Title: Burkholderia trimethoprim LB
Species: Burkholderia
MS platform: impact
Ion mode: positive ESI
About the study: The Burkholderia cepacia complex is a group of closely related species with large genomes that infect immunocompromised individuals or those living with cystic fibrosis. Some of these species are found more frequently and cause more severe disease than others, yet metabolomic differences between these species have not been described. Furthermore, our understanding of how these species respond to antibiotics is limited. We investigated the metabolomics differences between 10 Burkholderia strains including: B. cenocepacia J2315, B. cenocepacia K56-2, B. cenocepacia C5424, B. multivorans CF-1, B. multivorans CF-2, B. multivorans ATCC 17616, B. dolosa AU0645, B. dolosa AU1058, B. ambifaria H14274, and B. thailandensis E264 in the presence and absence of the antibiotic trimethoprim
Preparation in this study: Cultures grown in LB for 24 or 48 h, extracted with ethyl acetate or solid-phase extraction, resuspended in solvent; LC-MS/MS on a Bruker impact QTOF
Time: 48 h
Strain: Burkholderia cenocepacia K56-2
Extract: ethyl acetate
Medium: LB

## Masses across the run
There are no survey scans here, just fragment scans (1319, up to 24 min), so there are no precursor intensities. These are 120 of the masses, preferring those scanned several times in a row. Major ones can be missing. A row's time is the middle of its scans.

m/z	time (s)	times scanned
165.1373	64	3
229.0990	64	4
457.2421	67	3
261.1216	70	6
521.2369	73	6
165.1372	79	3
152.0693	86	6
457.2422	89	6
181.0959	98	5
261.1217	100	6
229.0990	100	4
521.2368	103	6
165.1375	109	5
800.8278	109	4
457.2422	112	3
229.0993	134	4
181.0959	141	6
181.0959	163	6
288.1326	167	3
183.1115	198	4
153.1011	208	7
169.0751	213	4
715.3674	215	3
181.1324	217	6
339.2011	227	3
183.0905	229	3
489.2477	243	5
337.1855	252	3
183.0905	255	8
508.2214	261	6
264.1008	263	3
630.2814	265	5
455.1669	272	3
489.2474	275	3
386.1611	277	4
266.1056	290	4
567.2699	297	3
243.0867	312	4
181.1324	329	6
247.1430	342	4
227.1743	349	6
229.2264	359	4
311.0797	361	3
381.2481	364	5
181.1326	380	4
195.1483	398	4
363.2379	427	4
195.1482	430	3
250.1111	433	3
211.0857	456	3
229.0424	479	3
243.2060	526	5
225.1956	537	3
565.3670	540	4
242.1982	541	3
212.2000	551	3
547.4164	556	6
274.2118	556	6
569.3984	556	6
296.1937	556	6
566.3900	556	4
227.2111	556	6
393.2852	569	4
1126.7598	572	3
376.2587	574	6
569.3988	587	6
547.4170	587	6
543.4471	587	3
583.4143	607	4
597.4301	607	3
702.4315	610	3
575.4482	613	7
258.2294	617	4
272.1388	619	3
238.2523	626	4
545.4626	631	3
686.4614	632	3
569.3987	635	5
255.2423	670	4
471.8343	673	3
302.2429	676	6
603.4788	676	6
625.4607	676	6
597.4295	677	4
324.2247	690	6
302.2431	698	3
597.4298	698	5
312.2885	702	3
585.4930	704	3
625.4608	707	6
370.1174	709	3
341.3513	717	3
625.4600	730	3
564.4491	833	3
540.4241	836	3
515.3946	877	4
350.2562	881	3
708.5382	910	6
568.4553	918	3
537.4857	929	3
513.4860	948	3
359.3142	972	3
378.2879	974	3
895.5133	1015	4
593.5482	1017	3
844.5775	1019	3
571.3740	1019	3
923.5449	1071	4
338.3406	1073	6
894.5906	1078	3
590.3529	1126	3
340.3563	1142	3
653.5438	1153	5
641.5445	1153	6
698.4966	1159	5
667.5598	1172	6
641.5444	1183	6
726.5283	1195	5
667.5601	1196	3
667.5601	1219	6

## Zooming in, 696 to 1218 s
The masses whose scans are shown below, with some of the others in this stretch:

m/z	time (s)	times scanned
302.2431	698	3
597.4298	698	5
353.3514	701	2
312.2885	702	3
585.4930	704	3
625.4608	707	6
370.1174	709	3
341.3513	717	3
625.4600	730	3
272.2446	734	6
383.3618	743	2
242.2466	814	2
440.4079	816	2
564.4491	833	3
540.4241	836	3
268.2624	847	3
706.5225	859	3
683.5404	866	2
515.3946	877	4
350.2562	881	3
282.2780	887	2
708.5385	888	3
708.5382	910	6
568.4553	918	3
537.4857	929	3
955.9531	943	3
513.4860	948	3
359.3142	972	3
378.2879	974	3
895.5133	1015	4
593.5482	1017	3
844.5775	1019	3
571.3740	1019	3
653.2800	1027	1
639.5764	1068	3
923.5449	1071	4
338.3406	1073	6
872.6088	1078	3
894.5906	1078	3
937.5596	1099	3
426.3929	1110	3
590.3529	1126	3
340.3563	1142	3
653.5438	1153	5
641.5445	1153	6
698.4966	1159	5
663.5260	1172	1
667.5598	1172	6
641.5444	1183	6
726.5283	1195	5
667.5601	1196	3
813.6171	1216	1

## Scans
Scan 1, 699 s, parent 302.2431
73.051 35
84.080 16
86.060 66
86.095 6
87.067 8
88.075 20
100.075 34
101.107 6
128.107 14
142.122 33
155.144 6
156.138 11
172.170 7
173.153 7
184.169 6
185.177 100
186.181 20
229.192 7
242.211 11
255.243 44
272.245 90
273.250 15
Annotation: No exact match. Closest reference: Fragin, CCCCCCCC(=O)NCC(C(C)C)[N+]([O-])=NO ([M+H]+ 274.2125), shifted by +28.0313 (+C2H4). So [M+H]+ of C15H31N3O3. Reads as C2H4 more (chain two carbons longer, or two methyls).
Peaks: 242.211 = C14H28NO2+ (CH4N2O lost); 184.169 = C11H22NO+; 173.153 = C10H21O2+; 172.170 = C10H22NO+; 156.138 = C9H18NO+; 142.122 = C8H16NO+; 128.107 = C7H14NO+; 101.107 = C5H13N2+; 100.075 = C5H10NO+; 88.075 = C4H10NO+; 86.095 = C5H12N+; 86.060 = C4H8NO+; 84.080 = C5H10N+

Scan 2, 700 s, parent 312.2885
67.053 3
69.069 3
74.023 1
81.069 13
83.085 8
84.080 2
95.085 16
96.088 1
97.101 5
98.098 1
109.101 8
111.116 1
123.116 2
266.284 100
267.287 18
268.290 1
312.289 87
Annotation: Composition C19H38NO2+; not identified further. Likely class: Carboxylic acids and derivatives.
Peaks: 312.289 = C19H38NO2+ (precursor); 266.284 = C18H36N+ (CH2O2 lost); 109.101 = C8H13+; 97.101 = C7H13+; 95.085 = C7H11+; 83.085 = C6H11+; 81.069 = C6H9+

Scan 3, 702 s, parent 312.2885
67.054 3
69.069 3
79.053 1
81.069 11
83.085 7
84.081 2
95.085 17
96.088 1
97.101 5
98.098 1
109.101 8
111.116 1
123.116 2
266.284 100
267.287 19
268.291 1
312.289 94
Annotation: Composition C19H38NO2+; not identified further. Likely class: Carboxylic acids and derivatives.
Peaks: 312.289 = C19H38NO2+ (precursor); 266.284 = C18H36N+ (CH2O2 lost); 109.101 = C8H13+; 97.101 = C7H13+; 95.085 = C7H11+; 83.085 = C6H11+; 81.069 = C6H9+

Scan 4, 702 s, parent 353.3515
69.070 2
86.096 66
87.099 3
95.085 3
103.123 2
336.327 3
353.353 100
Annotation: Likely formula C22H44N2O ([M+H]+, ion C22H45N2O+).
Peaks: 353.353 = C22H45N2O+ (precursor); 95.085 = C7H11+; 86.096 = C5H12N+

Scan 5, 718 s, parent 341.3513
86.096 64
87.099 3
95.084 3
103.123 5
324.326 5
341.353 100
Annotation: Likely formula C21H44N2O ([M+H]+, ion C21H45N2O+). Likely class: Fatty Acyls.
Structure candidates for C21H44N2O [M+H]+, most likely first: N-(5-aminopentyl)hexadecanamide, CCCCCCCCCCCCCCCC(=O)NCCCCCN (in silico) (0.11); other (0.89)
Peaks: 341.353 = C21H45N2O+ (precursor); 103.123 = C5H15N2+; 95.084 = C7H11+; 86.096 = C5H12N+

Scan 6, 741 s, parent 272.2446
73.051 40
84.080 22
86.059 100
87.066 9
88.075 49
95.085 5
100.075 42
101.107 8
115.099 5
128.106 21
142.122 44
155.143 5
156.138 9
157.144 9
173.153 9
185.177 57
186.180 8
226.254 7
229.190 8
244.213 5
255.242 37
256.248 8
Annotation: Low-mass fragments fit 101.107 C5H13N2+.

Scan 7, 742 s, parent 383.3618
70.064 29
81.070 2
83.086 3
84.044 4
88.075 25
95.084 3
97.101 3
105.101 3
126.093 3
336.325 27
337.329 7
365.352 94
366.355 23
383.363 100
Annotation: Likely formula C23H46N2O2 ([M+H]+, ion C23H47N2O2+).
Peaks: 383.363 = C23H47N2O2+ (precursor); 365.352 = C23H45N2O+ (H2O lost); 336.325 = C22H42NO+ (CH5NO lost); 88.075 = C4H10NO+; 70.064 = C4H8N+

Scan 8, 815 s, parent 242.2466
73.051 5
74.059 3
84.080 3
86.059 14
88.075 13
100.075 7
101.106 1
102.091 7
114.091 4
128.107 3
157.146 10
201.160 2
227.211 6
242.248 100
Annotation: Likely formula C15H31NO ([M+H]+, ion C15H32NO+). Likely class: Fatty Acyls.
Peaks: 242.248 = C15H32NO+ (precursor); 128.107 = C7H14NO+; 114.091 = C6H12NO+; 102.091 = C5H12NO+; 100.075 = C5H10NO+; 88.075 = C4H10NO+; 86.059 = C4H8NO+; 84.080 = C5H10N+; 74.059 = C3H8NO+

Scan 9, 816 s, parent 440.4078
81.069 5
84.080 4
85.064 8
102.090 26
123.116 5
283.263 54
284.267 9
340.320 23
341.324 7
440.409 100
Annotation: Likely formula C27H53NO3 ([M+H]+, ion C27H54NO3+). Likely class: Fatty Acyls.
Structure candidates for C27H53NO3 [M+H]+, most likely first: CCCCCCCCCCCCCCCC(=O)OCCN1C(C)(C)CC(O)CC1(C)C (in silico) (0.21); other (0.79)
Peaks: 440.409 = C27H54NO3+ (precursor); 340.320 = C21H42NO2+; 283.263 = C18H35O2+; 123.116 = C9H15+; 102.090 = C5H12NO+; 85.064 = C5H9O+; 84.080 = C5H10N+; 81.069 = C6H9+

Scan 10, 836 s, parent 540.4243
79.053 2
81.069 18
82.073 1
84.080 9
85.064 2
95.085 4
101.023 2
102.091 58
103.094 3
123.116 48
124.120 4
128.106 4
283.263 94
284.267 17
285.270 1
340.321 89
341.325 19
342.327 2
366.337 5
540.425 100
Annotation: Likely formula C31H57NO6 ([M+H]+, ion C31H58NO6+). Likely class: Fatty Acyls.
Structure candidates for C31H57NO6 [M+H]+, most likely first: CCCCCCCCCCCCCCCC(=O)OCCN1C(C)(C)CC(OC(=O)CCC(=O)O)CC1(C)C (in silico) (0.23); other (0.77)
Peaks: 540.425 = C31H58NO6+ (precursor); 283.263 = C18H35O2+; 128.106 = C7H14NO+; 123.116 = C9H15+; 102.091 = C5H12NO+; 95.085 = C7H11+; 84.080 = C5H10N+; 81.069 = C6H9+

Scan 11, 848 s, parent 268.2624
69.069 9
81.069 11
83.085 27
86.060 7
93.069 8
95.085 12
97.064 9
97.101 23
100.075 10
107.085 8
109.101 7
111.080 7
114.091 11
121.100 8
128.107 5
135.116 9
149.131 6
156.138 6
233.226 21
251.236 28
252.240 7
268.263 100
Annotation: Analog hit: FA 18:1 amide | [M+H]+ | delta -14.0157 | -CH2. Formula C17H33NO, [M+H]+. Suggests one CH2 fewer (demethylated form or lower homolog). The formula is firmer than the structure.
Peaks: 268.263 = C17H34NO+ (precursor); 251.236 = C17H31O+ (NH3 lost); 233.226 = C17H29+ (H2O + NH3 lost); 156.138 = C9H18NO+; 135.116 = C10H15+; 128.107 = C7H14NO+; 121.100 = C9H13+; 114.091 = C6H12NO+; 111.080 = C7H11O+; 109.101 = C8H13+; 107.085 = C8H11+; 100.075 = C5H10NO+; 97.101 = C7H13+; 97.064 = C6H9O+; 95.085 = C7H11+; 93.069 = C7H9+; 86.060 = C4H8NO+; 83.085 = C6H11+; 81.069 = C6H9+; 69.069 = C5H9+

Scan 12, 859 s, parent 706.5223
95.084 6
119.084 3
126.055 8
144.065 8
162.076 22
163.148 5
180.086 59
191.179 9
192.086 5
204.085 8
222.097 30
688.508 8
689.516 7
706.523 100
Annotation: Likely formula C41H71NO8 ([M+H]+, ion C41H72NO8+). Likely class: Prenol lipids.
Structure candidates for C41H71NO8 [M+H]+, most likely first: Bacteriohop-6-enetetrol carbapseudopentose ether, CC(CCC(O)C(O)C(O)COC1C(N)C(O)C(O)C1(O)CO)C1CCC2(C)C1CCC1(C)C2CCC2C3(C)CCCC(C)(C)C3C=CC21C (0.43); CC(CCC(=O)C(O)C(O)COC1OC(CO)C(O)C(O)C1N)C1CCC2(C)C1CCC1(C)C2CCC2C3(C)CCCC(C)(C)C3CCC21C (0.05); other (0.52)
Peaks: 706.523 = C41H72NO8+ (precursor); 688.508 = C41H70NO7+ (H2O lost); 222.097 = C8H16NO6+; 204.085 = C8H14NO5+; 192.086 = C7H14NO5+; 191.179 = C14H23+; 180.086 = C6H14NO5+; 163.148 = C12H19+; 162.076 = C6H12NO4+; 144.065 = C6H10NO3+; 126.055 = C6H8NO2+; 119.084 = C9H11+; 95.084 = C7H11+

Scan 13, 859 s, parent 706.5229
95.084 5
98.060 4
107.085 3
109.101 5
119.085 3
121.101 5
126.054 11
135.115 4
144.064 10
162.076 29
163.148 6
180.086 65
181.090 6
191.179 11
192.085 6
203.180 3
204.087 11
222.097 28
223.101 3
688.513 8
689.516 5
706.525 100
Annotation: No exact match. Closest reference: Bacteriohopanetetrol carbapseudopentose ether, CC(CCC(O)C(O)C(O)COC1C(N)C(O)C(O)C1(O)CO)C1CCC2(C)C1CCC1(C)C2CCC2C3(C)CCCC(C)(C)C3CCC21C ([M+H]+ 708.5409), shifted by -2.0157 (-H2). Formula C41H71NO8, [M+H]+. Likely change: two fewer hydrogens (one more ring or double bond). The link is tentative.
Peaks: 706.525 = C41H72NO8+ (precursor); 688.513 = C41H70NO7+ (H2O lost); 222.097 = C8H16NO6+; 191.179 = C14H23+; 180.086 = C6H14NO5+; 163.148 = C12H19+; 162.076 = C6H12NO4+; 144.064 = C6H10NO3+; 126.054 = C6H8NO2+; 121.101 = C9H13+; 109.101 = C8H13+; 107.085 = C8H11+; 95.084 = C7H11+

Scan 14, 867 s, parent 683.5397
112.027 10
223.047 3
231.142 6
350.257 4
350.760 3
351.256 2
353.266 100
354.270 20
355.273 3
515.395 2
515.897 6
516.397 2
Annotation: Composition C38H76NaO8+; not identified further.

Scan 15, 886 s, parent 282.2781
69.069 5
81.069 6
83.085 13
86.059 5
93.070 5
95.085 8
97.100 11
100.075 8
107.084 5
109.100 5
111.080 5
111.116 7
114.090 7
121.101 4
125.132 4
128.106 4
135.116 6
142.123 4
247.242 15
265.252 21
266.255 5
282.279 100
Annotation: Lipid FA 18:1 amide (C18H35NO, [M+H]+), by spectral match. Double-bond position and branching are not determined. Compound class: fatty acid amide.
Peaks: 282.279 = C18H36NO+ (precursor); 265.252 = C18H33O+ (NH3 lost); 142.123 = C8H16NO+; 135.116 = C10H15+; 128.106 = C7H14NO+; 125.132 = C9H17+; 121.101 = C9H13+; 114.090 = C6H12NO+; 111.116 = C8H15+; 111.080 = C7H11O+; 109.100 = C8H13+; 107.084 = C8H11+; 100.075 = C5H10NO+; 97.100 = C7H13+; 95.085 = C7H11+; 93.070 = C7H9+; 86.059 = C4H8NO+; 83.085 = C6H11+; 81.069 = C6H9+

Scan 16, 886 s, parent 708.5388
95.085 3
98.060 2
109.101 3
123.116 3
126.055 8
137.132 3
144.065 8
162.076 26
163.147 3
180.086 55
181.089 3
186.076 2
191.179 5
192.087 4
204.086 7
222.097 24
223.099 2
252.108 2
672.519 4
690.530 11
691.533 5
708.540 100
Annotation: Bacteriohopanetetrol carbapseudopentose ether, C41H73NO8, [M+H]+, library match (level 2). SMILES CC(CCC(O)C(O)C(O)COC1C(N)C(O)C(O)C1(O)CO)C1CCC2(C)C1CCC1(C)C2CCC2C3(C)CCCC(C)(C)C3CCC21C. Compound class: Prenol lipids.
Peaks: 708.540 = C41H74NO8+ (precursor); 690.530 = C41H72NO7+ (H2O lost); 222.097 = C8H16NO6+ (*C(O)COC1C(N)C(O)C(O)C1(O)CO); 204.086 = C8H14NO5+; 191.179 = C14H23+; 180.086 = C6H14NO5+ (*OC1C(N)C(O)C(O)C1(O)CO); 163.147 = C12H19+; 162.076 = C6H12NO4+ (*C1C(N)C(O)C(O)C1(O)CO); 144.065 = C6H10NO3+; 137.132 = C10H17+; 126.055 = C6H8NO2+; 123.116 = C9H15+; 109.101 = C8H13+; 95.085 = C7H11+

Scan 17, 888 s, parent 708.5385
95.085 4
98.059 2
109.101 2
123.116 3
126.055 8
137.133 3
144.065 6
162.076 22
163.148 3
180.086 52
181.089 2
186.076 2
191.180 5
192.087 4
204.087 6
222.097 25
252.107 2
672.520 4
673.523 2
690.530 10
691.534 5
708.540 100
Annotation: Tentative: Bacteriohopanetetrol carbapseudopentose ether (C41H73NO8, [M+H]+), CC(CCC(O)C(O)C(O)COC1C(N)C(O)C(O)C1(O)CO)C1CCC2(C)C1CCC1(C)C2CCC2C3(C)CCCC(C)(C)C3CCC21C, or a close isomer. Belongs to Lipids and lipid-like molecules / Prenol lipids.
Peaks: 708.540 = C41H74NO8+ (precursor); 690.530 = C41H72NO7+ (H2O lost); 222.097 = C8H16NO6+; 204.087 = C8H14NO5+; 180.086 = C6H14NO5+; 163.148 = C12H19+; 162.076 = C6H12NO4+; 144.065 = C6H10NO3+; 137.133 = C10H17+; 126.055 = C6H8NO2+; 123.116 = C9H15+; 109.101 = C8H13+; 95.085 = C7H11+

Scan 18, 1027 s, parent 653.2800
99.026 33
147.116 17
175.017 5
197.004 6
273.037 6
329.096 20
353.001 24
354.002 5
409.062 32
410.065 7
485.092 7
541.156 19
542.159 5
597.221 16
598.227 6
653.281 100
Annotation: Tentative formulas, best first: C29H49O14S+ 0.71. Top candidate: [M+H]+ of C29H48O14S. Under C29H49O14S+: fragments: 597.221 C25H41O14S+, 541.156 C21H33O14S+, 485.092 C17H25O14S+, 409.062 C11H21O14S+, 353.001 C7H13O14S+, 329.096 C25H13O+, 273.037 C14H9O6+, 147.116 C11H15+, 99.026 C5H7S+.

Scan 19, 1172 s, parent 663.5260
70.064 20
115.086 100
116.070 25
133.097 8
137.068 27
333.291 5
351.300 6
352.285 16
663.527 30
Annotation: Likely formula C37H72N2O6 ([M+Na]+, ion C37H72N2NaO6+). Likely class: Carboxylic acids and derivatives. Another ion of the same compound would help confirm this.
Peaks: 663.527 = C37H72N2NaO6+ (precursor); 137.068 = C5H10N2NaO+; 133.097 = C5H13N2O2+; 116.070 = C5H10NO2+; 115.086 = C5H11N2O+; 70.064 = C4H8N+

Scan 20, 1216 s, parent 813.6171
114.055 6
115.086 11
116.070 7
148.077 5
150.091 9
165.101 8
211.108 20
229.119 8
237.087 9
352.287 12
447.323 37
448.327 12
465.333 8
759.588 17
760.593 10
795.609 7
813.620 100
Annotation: Low-mass fragments fit 150.091 C9H12NO+, 116.070 C5H10NO2+, 115.086 C5H11N2O+, 114.055 C5H8NO2+.

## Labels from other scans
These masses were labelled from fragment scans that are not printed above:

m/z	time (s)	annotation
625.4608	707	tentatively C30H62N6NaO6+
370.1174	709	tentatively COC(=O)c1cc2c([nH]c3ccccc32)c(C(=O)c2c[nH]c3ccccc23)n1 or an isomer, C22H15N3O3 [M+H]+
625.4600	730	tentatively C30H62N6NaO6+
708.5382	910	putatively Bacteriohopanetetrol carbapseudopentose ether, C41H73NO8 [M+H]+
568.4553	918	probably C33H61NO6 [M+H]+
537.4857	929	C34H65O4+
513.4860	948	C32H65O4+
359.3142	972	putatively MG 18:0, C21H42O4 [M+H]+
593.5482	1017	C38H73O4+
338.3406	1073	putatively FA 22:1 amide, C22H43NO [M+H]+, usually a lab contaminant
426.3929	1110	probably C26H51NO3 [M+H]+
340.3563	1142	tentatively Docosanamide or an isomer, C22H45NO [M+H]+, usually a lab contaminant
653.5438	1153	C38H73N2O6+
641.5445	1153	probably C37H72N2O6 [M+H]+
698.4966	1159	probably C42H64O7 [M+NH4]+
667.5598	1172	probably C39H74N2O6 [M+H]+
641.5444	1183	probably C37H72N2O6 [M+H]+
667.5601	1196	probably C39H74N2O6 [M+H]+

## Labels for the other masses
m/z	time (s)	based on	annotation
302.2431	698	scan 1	probably C15H31N3O3 [M+H]+
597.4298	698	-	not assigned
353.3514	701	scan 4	probably C22H44N2O [M+H]+
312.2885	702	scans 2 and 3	C19H38NO2+
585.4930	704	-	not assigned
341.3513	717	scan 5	probably C21H44N2O [M+H]+
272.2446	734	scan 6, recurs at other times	not assigned (perhaps background, or a peak's tail)
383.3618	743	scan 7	probably C23H46N2O2 [M+H]+
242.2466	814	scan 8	probably C15H31NO [M+H]+
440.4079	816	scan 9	probably C27H53NO3 [M+H]+
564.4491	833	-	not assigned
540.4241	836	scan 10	probably C31H57NO6 [M+H]+
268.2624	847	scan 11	probably C17H33NO [M+H]+
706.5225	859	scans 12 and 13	probably C41H71NO8 [M+H]+
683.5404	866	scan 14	C38H76NaO8+
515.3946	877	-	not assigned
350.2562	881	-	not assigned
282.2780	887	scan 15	putatively FA 18:1 amide, C18H35NO [M+H]+, usually a lab contaminant
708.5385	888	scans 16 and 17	putatively Bacteriohopanetetrol carbapseudopentose ether, C41H73NO8 [M+H]+
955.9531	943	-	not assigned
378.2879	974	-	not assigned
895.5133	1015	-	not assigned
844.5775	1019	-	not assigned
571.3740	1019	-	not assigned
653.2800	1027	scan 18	not assigned
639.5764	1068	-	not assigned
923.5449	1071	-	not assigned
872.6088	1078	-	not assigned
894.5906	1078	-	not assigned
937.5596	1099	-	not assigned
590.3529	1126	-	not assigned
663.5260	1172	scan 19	probably C37H72N2O6 [M+Na]+
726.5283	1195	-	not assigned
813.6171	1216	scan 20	not assigned